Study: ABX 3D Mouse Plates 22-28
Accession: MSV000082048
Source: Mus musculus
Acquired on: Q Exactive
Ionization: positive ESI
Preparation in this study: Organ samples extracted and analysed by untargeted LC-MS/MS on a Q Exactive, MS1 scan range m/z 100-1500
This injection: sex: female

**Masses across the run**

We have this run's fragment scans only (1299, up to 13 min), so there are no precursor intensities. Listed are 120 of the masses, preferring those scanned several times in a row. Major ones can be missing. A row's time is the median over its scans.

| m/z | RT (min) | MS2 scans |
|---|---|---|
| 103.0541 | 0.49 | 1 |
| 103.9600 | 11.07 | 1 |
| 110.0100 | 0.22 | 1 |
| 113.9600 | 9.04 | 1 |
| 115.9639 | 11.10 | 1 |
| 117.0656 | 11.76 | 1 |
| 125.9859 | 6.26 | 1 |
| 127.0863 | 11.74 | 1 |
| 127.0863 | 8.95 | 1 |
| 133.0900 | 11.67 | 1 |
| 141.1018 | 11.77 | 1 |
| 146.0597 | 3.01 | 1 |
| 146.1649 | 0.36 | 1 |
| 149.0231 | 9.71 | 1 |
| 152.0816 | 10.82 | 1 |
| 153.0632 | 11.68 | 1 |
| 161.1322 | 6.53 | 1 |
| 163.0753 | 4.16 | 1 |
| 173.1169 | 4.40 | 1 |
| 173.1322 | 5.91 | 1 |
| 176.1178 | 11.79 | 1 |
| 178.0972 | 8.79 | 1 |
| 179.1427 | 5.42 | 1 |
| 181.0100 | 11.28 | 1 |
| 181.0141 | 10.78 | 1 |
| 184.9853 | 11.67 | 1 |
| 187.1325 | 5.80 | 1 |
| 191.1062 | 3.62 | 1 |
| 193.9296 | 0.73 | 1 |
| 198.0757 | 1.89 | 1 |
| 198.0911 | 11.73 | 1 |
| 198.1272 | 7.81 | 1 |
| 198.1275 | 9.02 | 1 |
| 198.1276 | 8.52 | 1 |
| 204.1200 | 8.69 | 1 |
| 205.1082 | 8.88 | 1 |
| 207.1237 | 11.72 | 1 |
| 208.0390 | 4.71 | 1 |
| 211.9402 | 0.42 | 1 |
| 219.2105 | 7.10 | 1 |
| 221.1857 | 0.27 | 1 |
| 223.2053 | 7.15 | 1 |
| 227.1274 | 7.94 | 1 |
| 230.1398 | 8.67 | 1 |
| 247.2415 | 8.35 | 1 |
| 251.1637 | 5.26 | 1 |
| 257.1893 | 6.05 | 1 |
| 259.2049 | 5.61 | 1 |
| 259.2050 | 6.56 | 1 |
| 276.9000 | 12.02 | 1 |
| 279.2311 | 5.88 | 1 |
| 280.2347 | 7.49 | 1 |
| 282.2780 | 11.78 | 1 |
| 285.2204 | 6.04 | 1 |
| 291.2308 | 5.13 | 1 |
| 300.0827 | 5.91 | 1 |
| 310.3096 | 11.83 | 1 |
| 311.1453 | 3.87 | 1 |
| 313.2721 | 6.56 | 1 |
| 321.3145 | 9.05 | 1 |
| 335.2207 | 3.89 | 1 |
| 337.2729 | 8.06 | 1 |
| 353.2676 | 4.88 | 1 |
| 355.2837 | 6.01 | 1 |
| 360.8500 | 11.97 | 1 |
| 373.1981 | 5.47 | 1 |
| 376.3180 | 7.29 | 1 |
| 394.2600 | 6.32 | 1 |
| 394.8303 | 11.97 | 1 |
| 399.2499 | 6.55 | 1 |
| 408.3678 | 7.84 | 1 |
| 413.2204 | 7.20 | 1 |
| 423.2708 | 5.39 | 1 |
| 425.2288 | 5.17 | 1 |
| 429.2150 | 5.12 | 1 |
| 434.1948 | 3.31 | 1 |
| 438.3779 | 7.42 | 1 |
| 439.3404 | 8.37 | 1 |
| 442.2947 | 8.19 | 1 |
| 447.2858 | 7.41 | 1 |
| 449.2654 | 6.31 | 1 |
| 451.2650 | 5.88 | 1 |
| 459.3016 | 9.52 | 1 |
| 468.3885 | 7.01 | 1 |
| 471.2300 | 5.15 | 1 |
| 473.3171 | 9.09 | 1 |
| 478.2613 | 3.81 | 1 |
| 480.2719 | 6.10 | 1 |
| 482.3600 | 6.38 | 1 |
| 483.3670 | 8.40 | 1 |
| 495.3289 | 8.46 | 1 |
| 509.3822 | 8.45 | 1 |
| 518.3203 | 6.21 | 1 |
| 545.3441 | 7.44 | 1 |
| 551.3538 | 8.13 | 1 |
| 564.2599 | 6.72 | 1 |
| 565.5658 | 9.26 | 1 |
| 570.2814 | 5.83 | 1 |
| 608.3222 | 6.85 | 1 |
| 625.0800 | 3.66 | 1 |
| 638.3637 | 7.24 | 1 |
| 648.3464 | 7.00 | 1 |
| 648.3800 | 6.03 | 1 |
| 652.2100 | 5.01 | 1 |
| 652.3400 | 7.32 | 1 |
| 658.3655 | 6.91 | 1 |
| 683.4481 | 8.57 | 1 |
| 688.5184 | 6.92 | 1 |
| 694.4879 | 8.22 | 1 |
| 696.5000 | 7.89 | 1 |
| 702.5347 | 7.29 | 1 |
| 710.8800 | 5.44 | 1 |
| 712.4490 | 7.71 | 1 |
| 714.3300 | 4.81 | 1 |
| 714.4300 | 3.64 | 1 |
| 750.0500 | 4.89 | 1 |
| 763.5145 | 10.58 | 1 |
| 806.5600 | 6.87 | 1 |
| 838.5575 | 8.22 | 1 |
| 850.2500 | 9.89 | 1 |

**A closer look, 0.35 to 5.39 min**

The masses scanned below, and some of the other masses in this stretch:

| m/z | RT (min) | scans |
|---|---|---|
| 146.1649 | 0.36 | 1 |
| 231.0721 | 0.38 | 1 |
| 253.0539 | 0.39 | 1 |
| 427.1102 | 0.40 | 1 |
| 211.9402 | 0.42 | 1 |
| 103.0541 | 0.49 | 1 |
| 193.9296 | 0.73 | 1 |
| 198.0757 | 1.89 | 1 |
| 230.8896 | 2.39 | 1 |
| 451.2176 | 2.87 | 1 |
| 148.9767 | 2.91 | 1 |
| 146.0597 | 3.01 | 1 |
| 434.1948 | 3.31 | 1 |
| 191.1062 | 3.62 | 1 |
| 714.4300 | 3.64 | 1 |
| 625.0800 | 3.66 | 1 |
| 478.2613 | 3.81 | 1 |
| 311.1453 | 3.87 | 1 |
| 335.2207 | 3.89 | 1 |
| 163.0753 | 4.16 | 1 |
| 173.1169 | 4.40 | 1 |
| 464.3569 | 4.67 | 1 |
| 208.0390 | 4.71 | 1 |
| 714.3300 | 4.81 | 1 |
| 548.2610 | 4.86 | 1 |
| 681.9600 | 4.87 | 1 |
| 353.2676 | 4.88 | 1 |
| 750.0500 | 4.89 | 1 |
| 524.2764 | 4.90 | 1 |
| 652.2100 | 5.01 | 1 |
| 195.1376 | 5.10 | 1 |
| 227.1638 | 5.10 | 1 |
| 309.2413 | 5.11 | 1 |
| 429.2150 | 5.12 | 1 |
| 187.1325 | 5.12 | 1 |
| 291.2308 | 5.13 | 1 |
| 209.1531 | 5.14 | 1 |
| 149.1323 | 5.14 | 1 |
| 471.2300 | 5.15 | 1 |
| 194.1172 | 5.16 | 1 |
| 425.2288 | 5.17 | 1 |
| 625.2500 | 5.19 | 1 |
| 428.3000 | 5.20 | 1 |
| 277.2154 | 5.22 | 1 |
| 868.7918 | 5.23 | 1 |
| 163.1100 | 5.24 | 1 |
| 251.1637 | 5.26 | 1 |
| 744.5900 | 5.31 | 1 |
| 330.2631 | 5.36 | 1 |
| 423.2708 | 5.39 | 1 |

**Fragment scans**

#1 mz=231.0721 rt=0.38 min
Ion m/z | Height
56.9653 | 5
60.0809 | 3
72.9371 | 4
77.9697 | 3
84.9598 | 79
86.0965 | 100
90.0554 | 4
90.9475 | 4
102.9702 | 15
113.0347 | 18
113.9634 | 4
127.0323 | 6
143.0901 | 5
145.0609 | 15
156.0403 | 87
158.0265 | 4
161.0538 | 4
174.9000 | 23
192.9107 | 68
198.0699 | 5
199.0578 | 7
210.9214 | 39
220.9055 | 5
Best ion formula, uncertain: C7H11N4O5+. Another ion of the same compound would help confirm this. Some main peaks are unassigned, so the spectrum may be mixed.

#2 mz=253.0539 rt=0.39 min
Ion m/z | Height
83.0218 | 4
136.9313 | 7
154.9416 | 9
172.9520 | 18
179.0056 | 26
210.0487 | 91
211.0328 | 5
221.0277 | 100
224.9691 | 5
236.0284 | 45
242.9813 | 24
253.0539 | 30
Likely formula C7H10N4O5 ([M+Na]+, ion C7H10N4NaO5+). Confidence 0.78.
Peak formulas, by exact mass: 179.0056 = C5H4N2NaO4+; 210.0487 = C6H9N3NaO4+; 211.0328 = C6H8N2NaO5+; 221.0277 = C6H6N4NaO4+; 236.0284 = C7H7N3NaO5+; 253.0539 = precursor

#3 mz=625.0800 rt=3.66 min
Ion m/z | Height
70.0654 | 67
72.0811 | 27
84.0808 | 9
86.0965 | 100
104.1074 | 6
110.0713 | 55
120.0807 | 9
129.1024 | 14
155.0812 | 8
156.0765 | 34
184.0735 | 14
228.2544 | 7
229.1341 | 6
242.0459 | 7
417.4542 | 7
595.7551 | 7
By mass alone: 156.0765 C6H10N3O2+, 155.0812 C7H11N2O2+, 129.1024 C6H13N2O+, 120.0807 C8H10N+, 110.0713 C5H8N3+, 104.1074 C5H14NO+, 86.0965 C5H12N+, 84.0808 C5H10N+, 72.0811 C4H10N+, 70.0654 C4H8N+.

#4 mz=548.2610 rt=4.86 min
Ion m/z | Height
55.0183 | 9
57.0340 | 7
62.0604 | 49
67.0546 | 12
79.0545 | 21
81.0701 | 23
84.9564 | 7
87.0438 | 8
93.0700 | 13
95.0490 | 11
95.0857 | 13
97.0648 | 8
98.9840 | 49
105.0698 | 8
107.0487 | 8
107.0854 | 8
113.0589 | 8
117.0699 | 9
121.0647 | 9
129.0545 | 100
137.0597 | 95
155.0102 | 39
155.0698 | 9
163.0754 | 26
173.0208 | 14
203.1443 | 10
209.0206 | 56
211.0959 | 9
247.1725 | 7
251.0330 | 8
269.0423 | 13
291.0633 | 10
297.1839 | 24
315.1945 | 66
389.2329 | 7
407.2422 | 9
Candidate ion formulas, none certain: C25H43NO10P+, score 0.77; C30H39NNaO7+, score 0.11. Under C25H43NO10P+: fragment formulas: 407.2422 C23H35O6+, 389.2329 C23H33O5+, 315.1945 C20H27O3+, 297.1839 C20H25O2+, 291.0633 C11H16O7P+, 269.0423 C8H14O8P+, 211.0959 C11H15O4+, 209.0206 C6H10O6P+, 173.0208 C3H10O6P+, 163.0754 C10H11O2+, 155.0698 C8H11O3+, 155.0102 C3H8O5P+, 137.0597 C8H9O2+, 129.0545 C6H9O3+, 121.0647 C8H9O+, 117.0699 C9H9+, 113.0589 C6H9O2+, 107.0854 C8H11+, 107.0487 C7H7O+, 105.0698 C8H9+, 98.9840 H4O4P+, 97.0648 C6H9O+, 95.0857 C7H11+, 95.0490 C6H7O+, 93.0700 C7H9+, 87.0438 C4H7O2+, 81.0701 C6H9+, 79.0545 C6H7+, 67.0546 C5H7+, 62.0604 C2H8NO+, 57.0340 C3H5O+, 55.0183 C3H3O+.

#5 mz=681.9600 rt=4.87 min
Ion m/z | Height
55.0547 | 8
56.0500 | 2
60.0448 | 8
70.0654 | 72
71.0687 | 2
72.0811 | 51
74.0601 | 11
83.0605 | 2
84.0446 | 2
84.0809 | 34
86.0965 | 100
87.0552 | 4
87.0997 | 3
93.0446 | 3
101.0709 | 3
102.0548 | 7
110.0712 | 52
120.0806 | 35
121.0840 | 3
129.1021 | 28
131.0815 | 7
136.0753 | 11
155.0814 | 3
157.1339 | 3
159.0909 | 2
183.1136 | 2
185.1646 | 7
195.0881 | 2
By mass alone: 136.0753 C8H10NO+, 131.0815 C5H11N2O2+, 129.1021 C6H13N2O+, 120.0806 C8H10N+, 110.0712 C5H8N3+, 102.0548 C4H8NO2+, 86.0965 C5H12N+, 84.0809 C5H10N+, 74.0601 C3H8NO+, 72.0811 C4H10N+, 70.0654 C4H8N+, 60.0448 C2H6NO+, 55.0547 C4H7+.

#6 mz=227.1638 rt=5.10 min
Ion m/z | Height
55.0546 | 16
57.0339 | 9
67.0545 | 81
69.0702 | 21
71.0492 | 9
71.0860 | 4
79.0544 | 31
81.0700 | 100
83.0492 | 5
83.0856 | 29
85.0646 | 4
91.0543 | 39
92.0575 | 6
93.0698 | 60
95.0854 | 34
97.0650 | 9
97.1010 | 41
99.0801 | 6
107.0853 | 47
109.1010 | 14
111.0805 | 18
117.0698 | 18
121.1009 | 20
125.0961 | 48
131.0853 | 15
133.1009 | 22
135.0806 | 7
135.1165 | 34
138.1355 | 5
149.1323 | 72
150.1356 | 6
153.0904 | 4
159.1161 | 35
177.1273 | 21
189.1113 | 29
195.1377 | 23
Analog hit: Dodecanedioic acid | O=C(O)CCCCCCCCCCC(=O)O | [M+H-H2O]+ | delta +14.0157 | +CH2. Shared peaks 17, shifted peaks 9. Ion formula C13H23O3+. Suggests one more CH2 (methylated form or homolog). The scaffold is a hypothesis.
Peak formulas, by exact mass: 55.0546 = C4H7+; 57.0339 = C3H5O+; 67.0545 = C5H7+; 69.0702 = C5H9+; 71.0492 = C4H7O+; 71.0860 = C5H11+; 79.0544 = C6H7+; 81.0700 = C6H9+; 83.0492 = C5H7O+; 83.0856 = C6H11+; 85.0646 = C5H9O+; 91.0543 = C7H7+; 93.0698 = C7H9+; 95.0854 = C7H11+; 97.0650 = C6H9O+; 97.1010 = C7H13+; 99.0801 = C6H11O+; 107.0853 = C8H11+; 109.1010 = C8H13+; 111.0805 = C7H11O+; 117.0698 = C9H9+; 121.1009 = C9H13+; 125.0961 = C8H13O+; 131.0853 = C10H11+; 133.1009 = C10H13+; 135.1165 = C10H15+; 149.1323 = C11H17+; 159.1161 = C12H15+

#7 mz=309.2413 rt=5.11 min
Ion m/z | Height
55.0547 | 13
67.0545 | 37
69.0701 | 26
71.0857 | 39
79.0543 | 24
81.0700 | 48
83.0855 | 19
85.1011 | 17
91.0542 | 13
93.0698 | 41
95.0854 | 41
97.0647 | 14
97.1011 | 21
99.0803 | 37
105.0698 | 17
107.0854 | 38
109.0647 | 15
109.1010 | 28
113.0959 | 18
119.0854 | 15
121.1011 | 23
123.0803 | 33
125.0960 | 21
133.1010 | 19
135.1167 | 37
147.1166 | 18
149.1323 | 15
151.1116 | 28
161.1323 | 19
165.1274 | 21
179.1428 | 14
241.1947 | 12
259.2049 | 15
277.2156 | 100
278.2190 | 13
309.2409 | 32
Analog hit: FA 18:3;O | [M+H]+ | delta +14.0157 | +CH2. 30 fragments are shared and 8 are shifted. Ion C19H33O3+, neutral C19H32O3. Likely change: one more CH2 (methylated form or homolog). The scaffold is a hypothesis.
Peak formulas, by exact mass: 55.0547 = C4H7+; 67.0545 = C5H7+; 69.0701 = C5H9+; 71.0857 = C5H11+; 79.0543 = C6H7+; 81.0700 = C6H9+; 83.0855 = C6H11+; 85.1011 = C6H13+; 91.0542 = C7H7+; 93.0698 = C7H9+; 95.0854 = C7H11+; 97.0647 = C6H9O+; 97.1011 = C7H13+; 99.0803 = C6H11O+; 105.0698 = C8H9+; 107.0854 = C8H11+; 109.0647 = C7H9O+; 109.1010 = C8H13+; 113.0959 = C7H13O+; 119.0854 = C9H11+; 121.1011 = C9H13+; 123.0803 = C8H11O+; 125.0960 = C8H13O+; 133.1010 = C10H13+; 135.1167 = C10H15+; 147.1166 = C11H15+; 149.1323 = C11H17+; 151.1116 = C10H15O+; 161.1323 = C12H17+; 165.1274 = C11H17O+; 179.1428 = C12H19O+; 277.2156 = C18H29O2+; 309.2409 = precursor

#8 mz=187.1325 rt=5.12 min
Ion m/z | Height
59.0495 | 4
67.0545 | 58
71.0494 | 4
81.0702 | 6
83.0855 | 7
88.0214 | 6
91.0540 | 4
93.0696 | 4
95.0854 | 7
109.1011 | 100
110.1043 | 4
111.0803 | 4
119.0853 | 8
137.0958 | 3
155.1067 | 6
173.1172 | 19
Likely formula C10H18O3 ([M+H]+, ion C10H19O3+). Confidence 0.99.
Peak formulas, by exact mass: 59.0495 = C3H7O+; 67.0545 = C5H7+; 81.0702 = C6H9+; 83.0855 = C6H11+; 95.0854 = C7H11+; 109.1011 = C8H13+; 119.0853 = C9H11+; 155.1067 = C9H15O2+; 173.1172 = C9H17O3+
Possible structures for C10H18O3 [M+H]+ (probability): Methyl 9-oxononanoate, COC(=O)CCCCCCCC=O, p=0.18; none of these, p=0.82

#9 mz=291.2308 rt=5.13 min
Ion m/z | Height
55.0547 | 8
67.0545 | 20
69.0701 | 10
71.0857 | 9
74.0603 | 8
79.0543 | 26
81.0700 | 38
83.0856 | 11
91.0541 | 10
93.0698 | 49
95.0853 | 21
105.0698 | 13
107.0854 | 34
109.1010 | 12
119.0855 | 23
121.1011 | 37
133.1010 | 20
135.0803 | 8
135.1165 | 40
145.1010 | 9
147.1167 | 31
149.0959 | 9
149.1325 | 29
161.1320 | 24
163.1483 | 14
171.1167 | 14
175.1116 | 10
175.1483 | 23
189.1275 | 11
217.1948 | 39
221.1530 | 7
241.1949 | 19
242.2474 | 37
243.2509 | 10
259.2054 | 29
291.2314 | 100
The ion is C19H31O2+. Confidence 1.00. Likely class: Fatty Acyls.
Peak formulas, by exact mass: 55.0547 = C4H7+; 67.0545 = C5H7+; 69.0701 = C5H9+; 71.0857 = C5H11+; 79.0543 = C6H7+; 81.0700 = C6H9+; 83.0856 = C6H11+; 91.0541 = C7H7+; 93.0698 = C7H9+; 95.0853 = C7H11+; 105.0698 = C8H9+; 107.0854 = C8H11+; 109.1010 = C8H13+; 119.0855 = C9H11+; 121.1011 = C9H13+; 133.1010 = C10H13+; 135.0803 = C9H11O+; 135.1165 = C10H15+; 145.1010 = C11H13+; 147.1167 = C11H15+; 149.0959 = C10H13O+; 149.1325 = C11H17+; 161.1320 = C12H17+; 163.1483 = C12H19+; 175.1116 = C12H15O+; 175.1483 = C13H19+; 189.1275 = C13H17O+; 217.1948 = C16H25+; 221.1530 = C14H21O2+; 241.1949 = C18H25+; 259.2054 = C18H27O+; 291.2314 = precursor

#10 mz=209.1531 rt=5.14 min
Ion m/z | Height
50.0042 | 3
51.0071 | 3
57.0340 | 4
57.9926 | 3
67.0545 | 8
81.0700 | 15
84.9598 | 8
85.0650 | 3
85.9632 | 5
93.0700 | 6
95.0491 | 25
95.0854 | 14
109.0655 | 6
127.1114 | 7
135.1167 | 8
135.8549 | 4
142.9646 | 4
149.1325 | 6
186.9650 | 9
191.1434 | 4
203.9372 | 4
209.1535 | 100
The ion is C13H21O2+. Confidence 0.98.
Peak formulas, by exact mass: 57.0340 = C3H5O+; 67.0545 = C5H7+; 81.0700 = C6H9+; 85.0650 = C5H9O+; 93.0700 = C7H9+; 95.0491 = C6H7O+; 95.0854 = C7H11+; 109.0655 = C7H9O+; 127.1114 = C8H15O+; 135.1167 = C10H15+; 149.1325 = C11H17+; 191.1434 = C13H19O+; 209.1535 = precursor

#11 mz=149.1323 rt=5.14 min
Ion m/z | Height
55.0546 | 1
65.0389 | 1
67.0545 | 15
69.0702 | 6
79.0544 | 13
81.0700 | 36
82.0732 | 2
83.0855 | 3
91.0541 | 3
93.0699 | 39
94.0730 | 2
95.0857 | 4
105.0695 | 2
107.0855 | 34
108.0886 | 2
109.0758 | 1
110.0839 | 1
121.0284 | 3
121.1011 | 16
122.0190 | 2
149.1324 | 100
The ion is C11H17+. Confidence 1.00.
Peak formulas, by exact mass: 67.0545 = C5H7+; 69.0702 = C5H9+; 79.0544 = C6H7+; 81.0700 = C6H9+; 83.0855 = C6H11+; 91.0541 = C7H7+; 93.0699 = C7H9+; 95.0857 = C7H11+; 105.0695 = C8H9+; 107.0855 = C8H11+; 121.1011 = C9H13+; 149.1324 = precursor

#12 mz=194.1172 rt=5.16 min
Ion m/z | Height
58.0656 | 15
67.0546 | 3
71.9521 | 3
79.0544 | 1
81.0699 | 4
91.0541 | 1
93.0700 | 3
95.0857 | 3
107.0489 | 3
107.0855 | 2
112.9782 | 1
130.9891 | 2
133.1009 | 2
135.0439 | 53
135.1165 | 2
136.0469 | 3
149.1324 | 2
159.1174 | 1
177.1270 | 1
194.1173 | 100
The ion is C11H16NO2+. Confidence 1.00.
Peak formulas, by exact mass: 58.0656 = C3H8N+; 67.0546 = C5H7+; 81.0699 = C6H9+; 93.0700 = C7H9+; 95.0857 = C7H11+; 107.0489 = C7H7O+; 135.0439 = C8H7O2+; 135.1165 = C10H15+; 194.1173 = precursor

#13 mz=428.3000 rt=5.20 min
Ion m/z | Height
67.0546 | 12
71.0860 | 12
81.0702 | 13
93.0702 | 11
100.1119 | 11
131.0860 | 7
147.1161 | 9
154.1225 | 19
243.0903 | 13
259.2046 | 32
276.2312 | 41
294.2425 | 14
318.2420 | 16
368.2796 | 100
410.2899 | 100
The ion is C23H42NO6+. Confidence 0.99.
Peak formulas, by exact mass: 67.0546 = C5H7+; 71.0860 = C5H11+; 81.0702 = C6H9+; 93.0702 = C7H9+; 100.1119 = C6H14N+; 131.0860 = C10H11+; 147.1161 = C11H15+; 154.1225 = C9H16NO+; 276.2312 = C18H30NO+; 294.2425 = C18H32NO2+; 318.2420 = C20H32NO2+; 368.2796 = C21H38NO4+; 410.2899 = C23H40NO5+

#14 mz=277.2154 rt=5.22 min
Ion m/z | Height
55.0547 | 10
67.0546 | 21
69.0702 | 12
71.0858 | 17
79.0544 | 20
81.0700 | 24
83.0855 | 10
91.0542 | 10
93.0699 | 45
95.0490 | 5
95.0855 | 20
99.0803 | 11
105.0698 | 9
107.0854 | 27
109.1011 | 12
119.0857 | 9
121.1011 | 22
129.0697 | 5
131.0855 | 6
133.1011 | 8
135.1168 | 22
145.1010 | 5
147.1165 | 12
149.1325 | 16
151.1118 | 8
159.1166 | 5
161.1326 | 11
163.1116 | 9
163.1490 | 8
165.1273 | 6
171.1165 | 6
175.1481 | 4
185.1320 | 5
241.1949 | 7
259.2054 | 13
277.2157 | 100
The ion is C18H29O2+. Confidence 1.00.
Peak formulas, by exact mass: 55.0547 = C4H7+; 67.0546 = C5H7+; 69.0702 = C5H9+; 71.0858 = C5H11+; 79.0544 = C6H7+; 81.0700 = C6H9+; 83.0855 = C6H11+; 91.0542 = C7H7+; 93.0699 = C7H9+; 95.0490 = C6H7O+; 95.0855 = C7H11+; 99.0803 = C6H11O+; 105.0698 = C8H9+; 107.0854 = C8H11+; 109.1011 = C8H13+; 119.0857 = C9H11+; 121.1011 = C9H13+; 129.0697 = C10H9+; 131.0855 = C10H11+; 133.1011 = C10H13+; 135.1168 = C10H15+; 145.1010 = C11H13+; 147.1165 = C11H15+; 149.1325 = C11H17+; 151.1118 = C10H15O+; 159.1166 = C12H15+; 161.1326 = C12H17+; 163.1116 = C11H15O+; 163.1490 = C12H19+; 165.1273 = C11H17O+; 175.1481 = C13H19+; 241.1949 = C18H25+; 259.2054 = C18H27O+; 277.2157 = precursor

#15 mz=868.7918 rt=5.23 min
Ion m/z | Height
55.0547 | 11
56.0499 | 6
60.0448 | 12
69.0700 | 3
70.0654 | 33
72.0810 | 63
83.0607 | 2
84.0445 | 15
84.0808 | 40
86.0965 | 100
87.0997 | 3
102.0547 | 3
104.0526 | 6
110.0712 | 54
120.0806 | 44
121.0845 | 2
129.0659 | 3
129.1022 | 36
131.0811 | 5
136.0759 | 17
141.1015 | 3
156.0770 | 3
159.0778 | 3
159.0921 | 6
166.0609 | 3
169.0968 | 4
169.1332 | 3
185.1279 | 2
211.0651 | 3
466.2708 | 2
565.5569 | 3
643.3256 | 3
By mass alone: 159.0921 C10H11N2+, 136.0759 C8H10NO+, 129.1022 C6H13N2O+, 120.0806 C8H10N+, 110.0712 C5H8N3+, 86.0965 C5H12N+, 84.0808 C5H10N+, 84.0445 C4H6NO+, 72.0810 C4H10N+, 70.0654 C4H8N+, 60.0448 C2H6NO+, 56.0499 C3H6N+, 55.0547 C4H7+.

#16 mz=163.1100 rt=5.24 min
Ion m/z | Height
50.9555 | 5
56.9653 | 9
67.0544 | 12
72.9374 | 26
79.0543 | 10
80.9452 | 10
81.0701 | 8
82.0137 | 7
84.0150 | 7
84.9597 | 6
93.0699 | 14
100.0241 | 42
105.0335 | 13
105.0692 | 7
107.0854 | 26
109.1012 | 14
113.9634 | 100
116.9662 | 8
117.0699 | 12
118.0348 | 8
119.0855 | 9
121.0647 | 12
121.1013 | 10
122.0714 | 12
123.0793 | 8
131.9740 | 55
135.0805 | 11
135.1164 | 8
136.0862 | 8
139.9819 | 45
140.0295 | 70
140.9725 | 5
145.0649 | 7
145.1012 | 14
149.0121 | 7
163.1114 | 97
Best ion formula, uncertain: C11H15O+.

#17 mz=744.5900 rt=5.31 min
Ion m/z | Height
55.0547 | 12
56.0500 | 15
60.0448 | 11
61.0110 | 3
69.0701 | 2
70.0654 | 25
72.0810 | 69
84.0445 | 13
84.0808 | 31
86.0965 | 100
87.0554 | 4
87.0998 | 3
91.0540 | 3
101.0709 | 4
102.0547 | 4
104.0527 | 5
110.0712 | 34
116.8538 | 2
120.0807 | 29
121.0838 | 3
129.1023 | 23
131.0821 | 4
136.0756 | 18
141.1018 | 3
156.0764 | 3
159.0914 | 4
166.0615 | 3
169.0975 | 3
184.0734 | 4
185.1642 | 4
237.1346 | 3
By mass alone: 136.0756 C8H10NO+, 129.1023 C6H13N2O+, 120.0807 C8H10N+, 110.0712 C5H8N3+, 86.0965 C5H12N+, 84.0808 C5H10N+, 84.0445 C4H6NO+, 72.0810 C4H10N+, 70.0654 C4H8N+, 60.0448 C2H6NO+, 56.0500 C3H6N+, 55.0547 C4H7+.

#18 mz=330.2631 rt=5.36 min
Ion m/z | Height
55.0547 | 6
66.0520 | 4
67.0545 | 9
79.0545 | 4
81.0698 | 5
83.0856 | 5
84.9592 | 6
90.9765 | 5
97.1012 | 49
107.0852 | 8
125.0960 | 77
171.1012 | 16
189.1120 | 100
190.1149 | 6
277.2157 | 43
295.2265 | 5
Likely formula C18H32O4 ([M+NH4]+, ion C18H36NO4+). Confidence 0.73. Likely class: Fatty Acyls.
Peak formulas, by exact mass: 55.0547 = C4H7+; 67.0545 = C5H7+; 81.0698 = C6H9+; 83.0856 = C6H11+; 97.1012 = C7H13+; 107.0852 = C8H11+; 125.0960 = C8H13O+; 171.1012 = C9H15O3+; 189.1120 = C9H17O4+; 277.2157 = C18H29O2+; 295.2265 = C18H31O3+
Possible structures for C18H32O4 [M+NH4]+ (probability): 9-[(Z)-non-2-enoxy]-9-oxononanoic acid, CCCCCCC=CCOC(=O)CCCCCCCC(=O)O, p=0.49; none of these, p=0.51

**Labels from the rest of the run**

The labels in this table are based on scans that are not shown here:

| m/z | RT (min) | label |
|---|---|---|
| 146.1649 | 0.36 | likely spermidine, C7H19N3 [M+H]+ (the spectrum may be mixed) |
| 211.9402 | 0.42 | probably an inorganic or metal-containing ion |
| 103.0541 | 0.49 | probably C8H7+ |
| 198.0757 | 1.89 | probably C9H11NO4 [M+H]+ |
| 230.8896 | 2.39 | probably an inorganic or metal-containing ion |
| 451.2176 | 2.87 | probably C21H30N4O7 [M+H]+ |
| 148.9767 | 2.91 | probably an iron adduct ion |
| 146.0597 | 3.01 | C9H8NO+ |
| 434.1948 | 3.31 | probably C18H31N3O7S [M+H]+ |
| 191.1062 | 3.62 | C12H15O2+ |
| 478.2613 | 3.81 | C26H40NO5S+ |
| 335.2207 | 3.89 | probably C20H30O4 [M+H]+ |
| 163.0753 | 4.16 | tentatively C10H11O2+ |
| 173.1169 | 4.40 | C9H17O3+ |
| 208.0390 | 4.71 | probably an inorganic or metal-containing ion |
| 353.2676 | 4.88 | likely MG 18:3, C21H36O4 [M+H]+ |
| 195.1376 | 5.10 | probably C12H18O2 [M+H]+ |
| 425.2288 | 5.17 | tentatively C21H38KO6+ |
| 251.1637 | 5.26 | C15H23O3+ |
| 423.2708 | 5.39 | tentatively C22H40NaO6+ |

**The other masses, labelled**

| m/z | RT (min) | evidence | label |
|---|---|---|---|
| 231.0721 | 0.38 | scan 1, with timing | probably [M+H]+ of the molecule that gives 253.0539 (C7H10N4O5) |
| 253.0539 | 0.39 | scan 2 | probably C7H10N4O5 [M+Na]+ |
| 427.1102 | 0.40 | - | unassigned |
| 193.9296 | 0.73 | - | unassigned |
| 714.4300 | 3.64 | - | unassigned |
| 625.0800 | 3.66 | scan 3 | unassigned |
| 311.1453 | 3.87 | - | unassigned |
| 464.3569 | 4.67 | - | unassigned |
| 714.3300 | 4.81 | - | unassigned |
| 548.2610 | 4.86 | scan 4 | unassigned |
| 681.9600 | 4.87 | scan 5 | unassigned |
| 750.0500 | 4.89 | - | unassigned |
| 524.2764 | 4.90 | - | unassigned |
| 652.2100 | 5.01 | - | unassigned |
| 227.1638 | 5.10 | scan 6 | C13H23O3+ |
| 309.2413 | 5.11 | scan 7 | probably C19H32O3 [M+H]+ |
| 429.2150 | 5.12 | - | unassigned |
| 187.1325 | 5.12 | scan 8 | probably C10H18O3 [M+H]+ |
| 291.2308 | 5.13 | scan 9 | C19H31O2+ |
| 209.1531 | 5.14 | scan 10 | C13H21O2+ |
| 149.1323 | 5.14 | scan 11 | C11H17+ |
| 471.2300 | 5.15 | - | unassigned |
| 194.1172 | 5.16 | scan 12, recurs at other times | C11H16NO2+ (perhaps background, or a peak's tail) |
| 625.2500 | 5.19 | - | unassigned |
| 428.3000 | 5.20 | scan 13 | C23H42NO6+ |
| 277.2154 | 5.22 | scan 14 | C18H29O2+ |
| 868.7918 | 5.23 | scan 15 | unassigned |
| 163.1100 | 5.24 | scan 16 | tentatively C11H15O+ |
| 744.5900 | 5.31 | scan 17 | unassigned |
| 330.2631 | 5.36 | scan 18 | probably C18H32O4 [M+NH4]+ |

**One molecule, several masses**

- At 0.39 min, 2 masses probably come from one molecule, C7H10N4O5: 253.0539 [M+Na]+ and 231.0721 [M+H]+.